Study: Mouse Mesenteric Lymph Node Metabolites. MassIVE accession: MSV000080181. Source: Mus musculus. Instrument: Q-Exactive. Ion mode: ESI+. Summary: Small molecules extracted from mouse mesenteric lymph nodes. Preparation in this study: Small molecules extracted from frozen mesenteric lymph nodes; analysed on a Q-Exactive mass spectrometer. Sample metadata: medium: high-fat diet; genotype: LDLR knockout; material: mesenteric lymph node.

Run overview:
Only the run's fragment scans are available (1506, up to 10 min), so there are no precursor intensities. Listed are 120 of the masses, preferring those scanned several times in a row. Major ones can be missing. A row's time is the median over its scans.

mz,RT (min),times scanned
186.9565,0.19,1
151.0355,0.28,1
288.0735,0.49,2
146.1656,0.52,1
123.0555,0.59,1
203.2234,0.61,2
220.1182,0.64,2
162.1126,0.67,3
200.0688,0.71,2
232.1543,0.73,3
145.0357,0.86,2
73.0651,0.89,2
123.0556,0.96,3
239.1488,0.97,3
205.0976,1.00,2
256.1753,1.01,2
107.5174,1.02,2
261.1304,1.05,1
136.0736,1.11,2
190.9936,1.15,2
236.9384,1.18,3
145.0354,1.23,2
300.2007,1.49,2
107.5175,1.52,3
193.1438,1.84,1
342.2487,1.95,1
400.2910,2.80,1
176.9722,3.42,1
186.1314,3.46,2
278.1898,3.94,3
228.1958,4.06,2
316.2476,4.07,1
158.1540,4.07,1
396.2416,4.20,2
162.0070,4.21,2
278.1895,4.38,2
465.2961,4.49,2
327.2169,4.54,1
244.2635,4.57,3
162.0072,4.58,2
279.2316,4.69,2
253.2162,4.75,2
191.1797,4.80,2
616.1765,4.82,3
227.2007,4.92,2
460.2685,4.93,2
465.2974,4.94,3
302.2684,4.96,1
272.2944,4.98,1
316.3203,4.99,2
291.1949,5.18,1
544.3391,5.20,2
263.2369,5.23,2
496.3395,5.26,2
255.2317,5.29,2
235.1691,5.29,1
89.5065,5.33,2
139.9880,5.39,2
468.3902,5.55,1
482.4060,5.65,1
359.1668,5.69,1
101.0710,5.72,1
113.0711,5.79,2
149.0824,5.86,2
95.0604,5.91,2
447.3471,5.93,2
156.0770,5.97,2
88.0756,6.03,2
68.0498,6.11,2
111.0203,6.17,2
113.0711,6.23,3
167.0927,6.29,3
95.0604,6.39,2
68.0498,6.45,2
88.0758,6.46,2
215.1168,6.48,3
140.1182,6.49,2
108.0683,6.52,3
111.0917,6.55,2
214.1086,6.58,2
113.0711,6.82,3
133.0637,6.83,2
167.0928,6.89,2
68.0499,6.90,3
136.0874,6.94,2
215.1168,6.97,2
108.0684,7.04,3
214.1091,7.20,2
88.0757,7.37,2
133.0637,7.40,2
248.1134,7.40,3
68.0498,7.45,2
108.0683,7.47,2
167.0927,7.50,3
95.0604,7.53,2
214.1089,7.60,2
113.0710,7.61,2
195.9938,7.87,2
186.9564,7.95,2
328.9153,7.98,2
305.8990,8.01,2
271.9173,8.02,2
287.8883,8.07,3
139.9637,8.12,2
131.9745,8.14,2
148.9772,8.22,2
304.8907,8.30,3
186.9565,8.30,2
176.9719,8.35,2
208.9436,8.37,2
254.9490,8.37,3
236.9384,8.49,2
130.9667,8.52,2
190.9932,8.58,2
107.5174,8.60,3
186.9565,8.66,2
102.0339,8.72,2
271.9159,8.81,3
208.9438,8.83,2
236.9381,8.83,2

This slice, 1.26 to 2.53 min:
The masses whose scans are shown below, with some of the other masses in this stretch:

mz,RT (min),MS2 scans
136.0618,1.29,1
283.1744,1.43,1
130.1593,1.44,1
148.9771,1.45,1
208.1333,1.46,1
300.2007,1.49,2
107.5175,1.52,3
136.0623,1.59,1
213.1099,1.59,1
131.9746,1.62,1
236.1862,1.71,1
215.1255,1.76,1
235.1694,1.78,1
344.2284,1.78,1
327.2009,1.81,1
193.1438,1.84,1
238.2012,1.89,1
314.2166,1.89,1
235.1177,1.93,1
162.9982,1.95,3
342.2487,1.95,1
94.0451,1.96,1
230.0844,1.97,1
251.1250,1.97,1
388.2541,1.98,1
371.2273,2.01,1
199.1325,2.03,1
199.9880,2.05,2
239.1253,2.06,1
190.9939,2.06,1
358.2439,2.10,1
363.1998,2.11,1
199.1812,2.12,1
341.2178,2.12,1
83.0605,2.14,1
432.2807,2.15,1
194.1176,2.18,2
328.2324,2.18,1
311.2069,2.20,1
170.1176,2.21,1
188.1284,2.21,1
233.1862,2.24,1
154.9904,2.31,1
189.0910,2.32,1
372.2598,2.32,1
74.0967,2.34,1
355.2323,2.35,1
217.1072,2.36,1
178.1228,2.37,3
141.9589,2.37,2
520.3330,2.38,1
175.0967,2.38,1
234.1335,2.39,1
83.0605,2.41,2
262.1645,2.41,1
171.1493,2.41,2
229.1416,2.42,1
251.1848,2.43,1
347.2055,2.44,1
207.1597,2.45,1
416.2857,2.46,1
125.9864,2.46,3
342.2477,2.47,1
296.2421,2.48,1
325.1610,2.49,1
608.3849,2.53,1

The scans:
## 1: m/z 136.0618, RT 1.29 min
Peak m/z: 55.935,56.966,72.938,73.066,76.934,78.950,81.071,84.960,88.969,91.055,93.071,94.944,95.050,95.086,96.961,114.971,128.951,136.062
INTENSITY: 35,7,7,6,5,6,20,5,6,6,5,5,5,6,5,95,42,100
Best ion formula, uncertain: C5H6N5+. Some main peaks are unassigned, so the spectrum may be mixed.

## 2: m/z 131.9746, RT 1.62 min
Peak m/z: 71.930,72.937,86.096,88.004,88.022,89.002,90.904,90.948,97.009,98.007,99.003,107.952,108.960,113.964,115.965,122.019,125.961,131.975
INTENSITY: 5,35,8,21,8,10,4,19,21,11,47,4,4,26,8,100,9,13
Likely inorganic or metal-containing ion. Confidence 0.80.

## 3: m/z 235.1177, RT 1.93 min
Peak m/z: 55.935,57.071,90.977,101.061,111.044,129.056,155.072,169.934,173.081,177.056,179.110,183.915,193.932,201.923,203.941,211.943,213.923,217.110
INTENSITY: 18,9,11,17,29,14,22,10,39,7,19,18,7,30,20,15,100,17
Likely formula C10H18O6 ([M+H]+, ion C10H19O6+). Some main peaks are unassigned, so the spectrum may be mixed.

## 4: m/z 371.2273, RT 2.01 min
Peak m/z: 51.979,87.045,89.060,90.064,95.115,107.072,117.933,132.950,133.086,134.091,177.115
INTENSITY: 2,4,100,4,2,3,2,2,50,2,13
Octaethylene glycol, OCCOCCOCCOCCOCCOCCOCCOCCO; C16H34O9, [M+H]+. No standard was run. Confidence 0.92.
Assigned peaks: m/z 89.060 C4H9O2+; m/z 133.086 C6H13O3+
Possible structures for C16H34O9 [M+H]+ (probability): 0.92 Octaethylene glycol, OCCOCCOCCOCCOCCOCCOCCOCCO; 0.08 something else

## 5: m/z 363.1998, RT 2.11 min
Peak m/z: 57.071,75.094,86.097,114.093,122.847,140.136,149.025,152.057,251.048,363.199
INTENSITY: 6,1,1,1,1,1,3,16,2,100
Composition C15H32NaO8+; not identified further. This ion alone may not settle the call.

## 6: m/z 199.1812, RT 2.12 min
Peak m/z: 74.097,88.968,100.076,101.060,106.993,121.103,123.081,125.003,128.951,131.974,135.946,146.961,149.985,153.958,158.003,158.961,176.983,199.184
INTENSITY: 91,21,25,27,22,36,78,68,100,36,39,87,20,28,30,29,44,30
Likely formula C11H22N2O ([M+H]+, ion C11H23N2O+). Some main peaks are unassigned, so the spectrum may be mixed.

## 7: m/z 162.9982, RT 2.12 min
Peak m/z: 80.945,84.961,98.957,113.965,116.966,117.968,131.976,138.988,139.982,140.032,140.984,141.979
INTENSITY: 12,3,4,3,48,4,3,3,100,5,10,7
Likely inorganic or metal-containing ion. Confidence 0.80.

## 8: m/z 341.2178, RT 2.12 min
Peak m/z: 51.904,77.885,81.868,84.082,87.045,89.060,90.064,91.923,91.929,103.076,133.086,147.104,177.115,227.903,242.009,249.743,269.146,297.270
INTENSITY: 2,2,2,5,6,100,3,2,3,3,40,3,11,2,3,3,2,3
Composition C15H33O8+; not identified further. This ion alone may not settle the call. Confidence 0.92.
Assigned peaks: m/z 87.045 C4H7O2+; m/z 89.060 C4H9O2+; m/z 133.086 C6H13O3+

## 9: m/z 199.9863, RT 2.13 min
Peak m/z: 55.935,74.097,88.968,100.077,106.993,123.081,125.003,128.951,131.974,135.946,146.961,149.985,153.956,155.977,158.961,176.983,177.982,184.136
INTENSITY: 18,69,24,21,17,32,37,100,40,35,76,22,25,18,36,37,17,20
Likely inorganic or metal-containing ion. Confidence 0.80.

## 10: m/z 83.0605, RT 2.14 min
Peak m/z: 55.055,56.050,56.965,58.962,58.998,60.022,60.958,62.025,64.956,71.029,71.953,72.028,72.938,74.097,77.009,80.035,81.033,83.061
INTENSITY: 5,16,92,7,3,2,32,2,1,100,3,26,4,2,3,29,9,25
Best ion formula, uncertain: C4H7N2+. The call may need more than this one scan. Some main peaks are unassigned, so the spectrum may be mixed.

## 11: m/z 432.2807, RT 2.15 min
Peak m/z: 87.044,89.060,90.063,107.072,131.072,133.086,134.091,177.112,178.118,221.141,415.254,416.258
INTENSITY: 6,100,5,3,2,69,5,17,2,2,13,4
Likely Nonaethylene glycol, OCCOCCOCCOCCOCCOCCOCCOCCOCCO (C18H38O10, [M+NH4]+). Confidence 0.88.
Assigned peaks: m/z 87.044 C4H7O2+; m/z 89.060 C4H9O2+; m/z 133.086 C6H13O3+; m/z 177.112 C8H17O4+; m/z 415.254 C18H39O10+ (NH3 lost)
Possible structures for C18H38O10 [M+NH4]+ (probability): 0.88 Nonaethylene glycol, OCCOCCOCCOCCOCCOCCOCCOCCOCCO; 0.12 something else

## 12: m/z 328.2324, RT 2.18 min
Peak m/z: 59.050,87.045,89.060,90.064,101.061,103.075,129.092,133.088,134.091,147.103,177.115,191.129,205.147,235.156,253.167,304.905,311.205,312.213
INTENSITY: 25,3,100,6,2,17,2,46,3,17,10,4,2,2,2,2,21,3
Composition C14H34NO7+; not identified further. Confidence 1.00.
Assigned peaks: m/z 59.050 C3H7O+; m/z 89.060 C4H9O2+; m/z 103.075 C5H11O2+; m/z 177.115 C11H15NO+•; m/z 311.205 C14H31O7+ (NH3 lost)

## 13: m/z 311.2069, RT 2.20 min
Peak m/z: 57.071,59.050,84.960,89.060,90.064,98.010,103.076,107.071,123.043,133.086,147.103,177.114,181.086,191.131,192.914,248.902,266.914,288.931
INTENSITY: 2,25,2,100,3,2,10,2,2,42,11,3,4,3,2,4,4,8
Likely formula C14H30O7 ([M+H]+, ion C14H31O7+). Confidence 0.98. Class: Organooxygen compounds.
Assigned peaks: m/z 59.050 C3H7O+; m/z 89.060 C4H9O2+; m/z 103.076 C5H11O2+; m/z 133.086 C6H13O3+ (C8H18O4 lost)
Possible structures for C14H30O7 [M+H]+ (probability): 0.08 CC(O)COC(C)COCCOCCOCCOCCO (in silico); 0.07 CC(CO)OCC(C)OCCOCCOCCOCCO (in silico); 0.03 CC(O)COCCOCCOCCOCCOCC(C)O (in silico); 0.82 something else

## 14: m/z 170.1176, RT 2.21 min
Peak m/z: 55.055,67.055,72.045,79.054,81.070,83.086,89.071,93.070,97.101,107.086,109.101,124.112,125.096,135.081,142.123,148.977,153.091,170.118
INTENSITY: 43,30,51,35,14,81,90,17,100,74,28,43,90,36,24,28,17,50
Composition C9H16NO2+; not identified further. Confidence 1.00.
Assigned peaks: m/z 55.055 C4H7+ (C5H9NO2 lost); m/z 67.055 C5H7+ (C4H9NO2 lost); m/z 72.045 C3H6NO+ (C6H10O lost); m/z 79.054 C6H7+ (C3H9NO2 lost); m/z 81.070 C6H9+ (C3H7NO2 lost); m/z 83.086 C6H11+ (C3H5NO2 lost); m/z 93.070 C7H9+ (C2H7NO2 lost); m/z 97.101 C7H13+ (C2H3NO2 lost); m/z 107.086 C8H11+ (CH5NO2 lost); m/z 109.101 C8H13+ (CH3NO2 lost); m/z 124.112 C8H14N+ (CH2O2 lost); m/z 125.096 C8H13O+ (CH3NO lost); m/z 135.081 C9H11O+ (H2O + NH3 lost); m/z 142.123 C8H16NO+ (CO lost); m/z 153.091 C9H13O2+ (NH3 lost); m/z 170.118 precursor
Possible structures for C9H17NO3 [M+H-H2O]+ (probability): 0.10 9-amino-9-oxononanoic acid, NC(=O)CCCCCCCC(=O)O; 0.90 something else

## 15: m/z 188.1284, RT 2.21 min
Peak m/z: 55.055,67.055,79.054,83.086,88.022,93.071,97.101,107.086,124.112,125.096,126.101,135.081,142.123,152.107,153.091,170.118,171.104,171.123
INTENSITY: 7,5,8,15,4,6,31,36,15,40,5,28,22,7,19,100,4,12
Tentatively 9-amino-9-oxononanoic acid, NC(=O)CCCCCCCC(=O)O (C9H17NO3, [M+H]+). Confidence 0.52.
Assigned peaks: m/z 55.055 C4H7+ (C5H11NO3 lost); m/z 67.055 C5H7+ (C4H11NO3 lost); m/z 79.054 C6H7+; m/z 83.086 C6H11+ (C3H7NO3 lost); m/z 93.071 C7H9+; m/z 97.101 C7H13+ (C2H5NO3 lost); m/z 107.086 C8H11+; m/z 124.112 C8H14N+ (CH2O2 + H2O lost); m/z 125.096 C8H13O+ (CH5NO2 lost); m/z 135.081 C9H11O+ (2 H2O + NH3 lost); m/z 142.123 C8H16NO+ (CH2O2 lost); m/z 152.107 C9H14NO+ (2 H2O lost); m/z 153.091 C9H13O2+ (H2O + NH3 lost); m/z 170.118 C9H16NO2+ (H2O lost)
Possible structures for C9H17NO3 [M+H]+ (probability): 0.52 9-amino-9-oxononanoic acid, NC(=O)CCCCCCCC(=O)O; 0.07 8-amino-7-oxononanoic acid, CC(N)C(=O)CCCCCC(=O)O; 0.05 8-amino-2-methyl-8-oxooctanoic acid, CC(CCCCCC(N)=O)C(=O)O; 0.36 something else

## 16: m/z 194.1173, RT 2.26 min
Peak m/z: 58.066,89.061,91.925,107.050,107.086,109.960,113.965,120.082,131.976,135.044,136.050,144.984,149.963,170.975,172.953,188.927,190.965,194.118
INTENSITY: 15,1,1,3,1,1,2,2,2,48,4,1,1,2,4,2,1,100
Likely formula C11H15NO2 ([M+H]+, ion C11H16NO2+). A better scan would help confirm this. Confidence 0.89.
Assigned peaks: m/z 58.066 C3H8N+ (C8H8O2 lost); m/z 135.044 C8H7O2+ (C3H9N lost); m/z 194.118 precursor

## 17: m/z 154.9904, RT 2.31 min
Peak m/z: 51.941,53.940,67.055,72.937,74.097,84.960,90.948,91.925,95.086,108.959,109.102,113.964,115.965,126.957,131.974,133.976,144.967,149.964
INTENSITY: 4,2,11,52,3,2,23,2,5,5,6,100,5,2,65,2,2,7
Likely inorganic or metal-containing ion. Confidence 0.80.

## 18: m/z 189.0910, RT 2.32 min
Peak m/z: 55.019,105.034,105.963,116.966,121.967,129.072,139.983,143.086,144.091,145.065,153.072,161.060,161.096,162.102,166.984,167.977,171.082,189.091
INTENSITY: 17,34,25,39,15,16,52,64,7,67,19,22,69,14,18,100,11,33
Best ion formula, uncertain: C12H13O2+.

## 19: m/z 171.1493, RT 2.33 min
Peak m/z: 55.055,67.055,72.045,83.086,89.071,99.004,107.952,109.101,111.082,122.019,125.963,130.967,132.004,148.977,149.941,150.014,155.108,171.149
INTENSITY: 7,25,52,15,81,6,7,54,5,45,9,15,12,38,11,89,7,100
Tentatively 3-Cyclohexyl-1,1-dimethylurea, CN(C)C(=O)NC1CCCCC1 (C9H18N2O, [M+H]+). Confidence 0.60.
Assigned peaks: m/z 55.055 C4H7+ (C5H12N2O lost); m/z 67.055 C5H7+ (C4H12N2O lost); m/z 72.045 C3H6NO+ (C6H13N lost); m/z 83.086 C6H11+ (C3H8N2O lost); m/z 89.071 C3H9N2O+ (C6H10 lost); m/z 109.101 C8H13+ (CH6N2O lost); m/z 111.082 C7H11O+ (C2H8N2 lost); m/z 171.149 precursor
Possible structures for C9H18N2O [M+H]+ (probability): 0.60 3-Cyclohexyl-1,1-dimethylurea, CN(C)C(=O)NC1CCCCC1; 0.40 something else

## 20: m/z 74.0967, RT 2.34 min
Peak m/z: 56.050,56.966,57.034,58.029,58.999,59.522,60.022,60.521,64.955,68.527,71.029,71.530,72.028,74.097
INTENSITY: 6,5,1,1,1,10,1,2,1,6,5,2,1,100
Best ion formula, uncertain: C4H12N+. May be an in-source fragment.

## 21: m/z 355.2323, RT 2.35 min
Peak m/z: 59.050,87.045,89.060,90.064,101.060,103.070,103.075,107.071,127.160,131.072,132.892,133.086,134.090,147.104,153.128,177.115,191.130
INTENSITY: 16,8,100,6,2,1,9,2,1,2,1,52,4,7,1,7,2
Likely formula C16H34O8 ([M+H]+, ion C16H35O8+). Confidence 0.98.
Assigned peaks: m/z 59.050 C3H7O+; m/z 87.045 C4H7O2+; m/z 89.060 C4H9O2+; m/z 103.075 C5H11O2+; m/z 133.086 C6H13O3+
Possible structures for C16H34O8 [M+H]+ (probability): 0.23 COCCOCCOCCOCCOCCOCCOCCOC; 0.05 COCCOCCOCCOCCOCCOCCOCCCO; 0.72 something else

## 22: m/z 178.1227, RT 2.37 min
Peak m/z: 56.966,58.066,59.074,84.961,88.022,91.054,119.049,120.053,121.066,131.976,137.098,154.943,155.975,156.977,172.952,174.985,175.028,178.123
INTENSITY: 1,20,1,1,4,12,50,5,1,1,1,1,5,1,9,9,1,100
Composition C11H16NO+; not identified further. A better scan would help confirm this. Confidence 0.97.
Assigned peaks: m/z 58.066 C3H8N+ (C8H8O lost); m/z 91.054 C7H7+ (C4H9NO lost); m/z 119.049 C8H7O+ (C3H9N lost); m/z 178.123 precursor
Possible structures for C11H16NO [M]+ (probability): 0.25 (2-formylphenyl)methyl-trimethylazanium, C[N+](C)(C)Cc1ccccc1C=O; 0.20 (3-formylphenyl)methyl-trimethylazanium, C[N+](C)(C)Cc1cccc(C=O)c1; 0.09 trimethyl(phenacyl)azanium, C[N+](C)(C)CC(=O)c1ccccc1; 0.46 something else

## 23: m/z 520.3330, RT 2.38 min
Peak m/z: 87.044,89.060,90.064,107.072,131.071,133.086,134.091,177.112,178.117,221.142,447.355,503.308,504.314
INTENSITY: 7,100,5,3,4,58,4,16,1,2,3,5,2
undecaethylene glycol, C22H46O12, [M+NH4]+, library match (level 2). SMILES OCCOCCOCCOCCOCCOCCOCCOCCOCCOCCOCCO.
Assigned peaks: m/z 87.044 C4H7O2+; m/z 89.060 C4H9O2+; m/z 131.071 C6H11O3+; m/z 133.086 C6H13O3+; m/z 177.112 C8H17O4+; m/z 503.308 C22H47O12+ (NH3 lost)

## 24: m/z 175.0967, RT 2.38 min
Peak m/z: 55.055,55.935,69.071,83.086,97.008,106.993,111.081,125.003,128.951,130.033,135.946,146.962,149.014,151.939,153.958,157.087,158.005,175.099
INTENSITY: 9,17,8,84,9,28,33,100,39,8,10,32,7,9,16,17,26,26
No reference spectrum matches. No formula scored well. Mass differences fit H2O to 157.087, CH2O2 + H2O to 111.081. Low-mass fragments fit 83.086 C6H11+, 69.071 C5H9+, 55.055 C4H7+.

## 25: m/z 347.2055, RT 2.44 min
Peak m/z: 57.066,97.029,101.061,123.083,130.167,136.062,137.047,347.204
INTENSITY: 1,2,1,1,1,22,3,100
Composition C15H32NaO7+; not identified further. This ion alone may not settle the call.

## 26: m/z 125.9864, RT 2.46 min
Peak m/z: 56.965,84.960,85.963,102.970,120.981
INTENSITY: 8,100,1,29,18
Probably not a sample metabolite as such: calcium adduct ion, CaC3H4NO2+. Confidence 0.65.

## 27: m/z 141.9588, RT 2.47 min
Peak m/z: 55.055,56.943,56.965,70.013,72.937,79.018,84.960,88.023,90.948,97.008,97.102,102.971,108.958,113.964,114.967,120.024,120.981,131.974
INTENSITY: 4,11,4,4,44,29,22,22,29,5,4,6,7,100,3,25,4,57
Likely inorganic or metal-containing ion. Confidence 0.80.

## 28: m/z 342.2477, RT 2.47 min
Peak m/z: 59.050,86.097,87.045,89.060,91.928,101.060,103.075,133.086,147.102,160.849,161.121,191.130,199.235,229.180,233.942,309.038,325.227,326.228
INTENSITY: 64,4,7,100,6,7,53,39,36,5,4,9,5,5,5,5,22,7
Likely formula C15H32O7 ([M+NH4]+, ion C15H36NO7+). Confidence 0.99. Class: Organooxygen compounds.
Assigned peaks: m/z 59.050 C3H7O+; m/z 87.045 C4H7O2+; m/z 89.060 C4H9O2+; m/z 101.060 C5H9O2+; m/z 103.075 C5H11O2+; m/z 133.086 C6H13O3+; m/z 147.102 C7H15O3+; m/z 229.180 C13H25O3+
Possible structures for C15H32O7 [M+NH4]+ (probability): 0.11 CCOCCOCCOCCOCCOCCOCCOC; 0.08 COCCOCCCOCCOCCOCCOCCOC (in silico); 0.03 OCCCOCCCOCCCOCCOCCOCCO (in silico); 0.78 something else

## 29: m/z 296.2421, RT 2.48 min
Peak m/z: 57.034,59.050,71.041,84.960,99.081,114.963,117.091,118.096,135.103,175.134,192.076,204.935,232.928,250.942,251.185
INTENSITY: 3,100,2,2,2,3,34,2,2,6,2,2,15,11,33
Likely formula C14H30O5 ([M+NH4]+, ion C14H34NO5+). Confidence 0.75.
Assigned peaks: m/z 59.050 C3H7O+; m/z 117.091 C6H13O2+; m/z 251.185 C12H27O5+ (C2H7N lost)
Possible structures for C14H30O5 [M+NH4]+ (probability): 0.39 CCOCC(C)OCC(C)OCC(C)OCC(C)O; 0.23 2-[2-[2-(2-ethoxypropoxy)propoxy]propoxy]propan-1-ol, CCOC(C)COC(C)COC(C)COC(C)CO; 0.38 something else

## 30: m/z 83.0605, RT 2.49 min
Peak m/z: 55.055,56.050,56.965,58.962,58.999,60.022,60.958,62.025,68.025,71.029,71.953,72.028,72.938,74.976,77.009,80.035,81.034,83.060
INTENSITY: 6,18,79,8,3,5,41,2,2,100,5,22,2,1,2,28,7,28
Best ion formula, uncertain: C4H7N2+. The call may need more than this one scan. Some main peaks are unassigned, so the spectrum may be mixed.

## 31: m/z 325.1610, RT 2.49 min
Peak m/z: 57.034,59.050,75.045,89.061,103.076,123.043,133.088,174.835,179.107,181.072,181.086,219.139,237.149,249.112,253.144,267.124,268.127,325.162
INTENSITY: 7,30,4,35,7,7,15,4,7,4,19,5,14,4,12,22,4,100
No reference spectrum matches. No formula scored well. Low-mass fragments fit 103.076 C5H11O2+, 89.061 C4H9O2+, 75.045 C3H7O2+, 59.050 C3H7O+, 57.034 C3H5O+.

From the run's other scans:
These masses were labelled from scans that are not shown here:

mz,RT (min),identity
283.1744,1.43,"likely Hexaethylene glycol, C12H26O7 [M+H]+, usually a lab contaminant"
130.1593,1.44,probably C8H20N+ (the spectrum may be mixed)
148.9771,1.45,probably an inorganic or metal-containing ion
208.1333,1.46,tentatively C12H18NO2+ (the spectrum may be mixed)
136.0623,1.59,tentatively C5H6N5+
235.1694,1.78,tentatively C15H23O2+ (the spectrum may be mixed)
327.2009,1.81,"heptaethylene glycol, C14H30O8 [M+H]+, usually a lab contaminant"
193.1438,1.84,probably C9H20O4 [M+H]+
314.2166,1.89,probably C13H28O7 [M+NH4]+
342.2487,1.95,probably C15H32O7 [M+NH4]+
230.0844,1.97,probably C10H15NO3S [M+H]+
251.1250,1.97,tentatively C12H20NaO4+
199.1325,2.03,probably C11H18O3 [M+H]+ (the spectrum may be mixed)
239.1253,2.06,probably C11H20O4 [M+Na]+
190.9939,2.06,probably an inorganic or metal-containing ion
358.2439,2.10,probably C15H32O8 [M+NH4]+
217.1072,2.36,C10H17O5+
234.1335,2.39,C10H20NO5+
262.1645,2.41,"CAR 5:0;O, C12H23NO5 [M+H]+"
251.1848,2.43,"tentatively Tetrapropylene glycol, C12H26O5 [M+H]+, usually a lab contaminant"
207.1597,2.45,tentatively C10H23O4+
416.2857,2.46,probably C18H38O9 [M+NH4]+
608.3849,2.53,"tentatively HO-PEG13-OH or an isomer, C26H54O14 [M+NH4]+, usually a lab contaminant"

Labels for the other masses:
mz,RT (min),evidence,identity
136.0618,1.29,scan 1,tentatively C5H6N5+ (the spectrum may be mixed)
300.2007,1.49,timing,"probably [M+NH4]+ of the molecule that gives 283.1744 (likely Hexaethylene glycol), usually a lab contaminant"
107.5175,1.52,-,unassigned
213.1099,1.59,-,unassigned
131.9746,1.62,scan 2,probably an inorganic or metal-containing ion
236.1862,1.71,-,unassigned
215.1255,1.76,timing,probably [M+Na]+ of the molecule that gives 193.1438 (C9H20O4)
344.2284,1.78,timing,"probably [M+NH4]+ of the molecule that gives 327.2009 (heptaethylene glycol), usually a lab contaminant"
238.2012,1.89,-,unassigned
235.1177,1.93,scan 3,probably C10H18O6 [M+H]+ (the spectrum may be mixed)
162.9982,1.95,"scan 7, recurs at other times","probably an inorganic or metal-containing ion (perhaps background, or a peak's tail)"
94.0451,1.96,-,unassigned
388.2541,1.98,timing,"probably [M+NH4]+ of the molecule that gives 371.2273 (Octaethylene glycol), usually a lab contaminant"
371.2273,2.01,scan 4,"Octaethylene glycol, C16H34O9 [M+H]+, usually a lab contaminant"
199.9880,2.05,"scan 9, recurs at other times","probably an inorganic or metal-containing ion (perhaps background, or a peak's tail)"
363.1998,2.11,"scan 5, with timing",probably [M+Na]+ of the molecule that gives 358.2439 (C15H32O8)
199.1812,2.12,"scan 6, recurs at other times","probably C11H22N2O [M+H]+ (the spectrum may be mixed) (perhaps background, or a peak's tail)"
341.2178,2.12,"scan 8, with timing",probably [M+H]+ of the molecule that gives 358.2439 (C15H32O8)
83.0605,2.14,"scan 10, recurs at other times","tentatively C4H7N2+ (the spectrum may be mixed) (perhaps background, or a peak's tail)"
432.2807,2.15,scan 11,"likely Nonaethylene glycol, C18H38O10 [M+NH4]+, usually a lab contaminant"
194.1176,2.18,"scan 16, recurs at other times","probably C11H15NO2 [M+H]+ (perhaps background, or a peak's tail)"
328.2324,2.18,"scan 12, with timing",probably [M+NH4]+ of the molecule that gives 311.2069 (C14H30O7)
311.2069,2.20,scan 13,probably C14H30O7 [M+H]+
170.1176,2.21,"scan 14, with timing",probably [M+H-H2O]+ of the molecule that gives 188.1284 (tentatively 9-amino-9-oxononanoic acid)
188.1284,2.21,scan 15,"tentatively 9-amino-9-oxononanoic acid, C9H17NO3 [M+H]+"
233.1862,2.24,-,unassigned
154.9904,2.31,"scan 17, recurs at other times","probably an inorganic or metal-containing ion (perhaps background, or a peak's tail)"
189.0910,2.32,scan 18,tentatively C12H13O2+
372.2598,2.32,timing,probably [M+NH4]+ of the molecule that gives 355.2323 (C16H34O8)
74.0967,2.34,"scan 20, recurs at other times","tentatively C4H12N+ (perhaps background, or a peak's tail)"
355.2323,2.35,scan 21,probably C16H34O8 [M+H]+
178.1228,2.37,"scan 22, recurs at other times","probably C11H16NO+ (perhaps background, or a peak's tail)"
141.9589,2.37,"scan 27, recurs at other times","probably an inorganic or metal-containing ion (perhaps background, or a peak's tail)"
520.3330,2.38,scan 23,"putatively undecaethylene glycol, C22H46O12 [M+NH4]+, usually a lab contaminant"
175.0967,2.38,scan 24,unassigned
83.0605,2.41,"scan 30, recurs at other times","tentatively C4H7N2+ (the spectrum may be mixed) (perhaps background, or a peak's tail)"
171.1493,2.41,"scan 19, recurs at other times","tentatively 3-Cyclohexyl-1,1-dimethylurea, C9H18N2O [M+H]+ (perhaps background, or a peak's tail)"
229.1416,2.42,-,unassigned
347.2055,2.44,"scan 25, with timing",probably [M+Na]+ of the molecule that gives 342.2477 (C15H32O7)
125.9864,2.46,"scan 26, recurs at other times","probably a calcium adduct ion (perhaps background, or a peak's tail)"
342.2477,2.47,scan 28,probably C15H32O7 [M+NH4]+
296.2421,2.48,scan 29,probably C14H30O5 [M+NH4]+
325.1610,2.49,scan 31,unassigned

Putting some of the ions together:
- At 1.43 min, 2 masses probably come from one molecule, likely Hexaethylene glycol (C12H26O7), usually a lab contaminant: 283.1744 [M+H]+ and 300.2007 [M+NH4]+.
- At 1.81 min, 2 masses probably come from one molecule, heptaethylene glycol (C14H30O8), usually a lab contaminant: 327.2009 [M+H]+ and 344.2284 [M+NH4]+.
- At 1.84 min, 2 masses probably come from one molecule, C9H20O4: 193.1438 [M+H]+ and 215.1255 [M+Na]+.
- At 2.01 min, 2 masses probably come from one molecule, Octaethylene glycol (C16H34O9), usually a lab contaminant: 371.2273 [M+H]+ and 388.2541 [M+NH4]+.
- At 2.10 min, 3 masses probably come from one molecule, C15H32O8: 358.2439 [M+NH4]+, 341.2178 [M+H]+ and 363.1998 [M+Na]+.
- At 2.20 min, 2 masses probably come from one molecule, C14H30O7: 311.2069 [M+H]+ and 328.2324 [M+NH4]+.
- At 2.21 min, 2 masses probably come from one molecule, tentatively 9-amino-9-oxononanoic acid (C9H17NO3): 188.1284 [M+H]+ and 170.1176 [M+H-H2O]+.
- At 2.35 min, 2 masses probably come from one molecule, C16H34O8: 355.2323 [M+H]+ and 372.2598 [M+NH4]+.
- At 2.47 min, 2 masses probably come from one molecule, C15H32O7: 342.2477 [M+NH4]+ and 347.2055 [M+Na]+.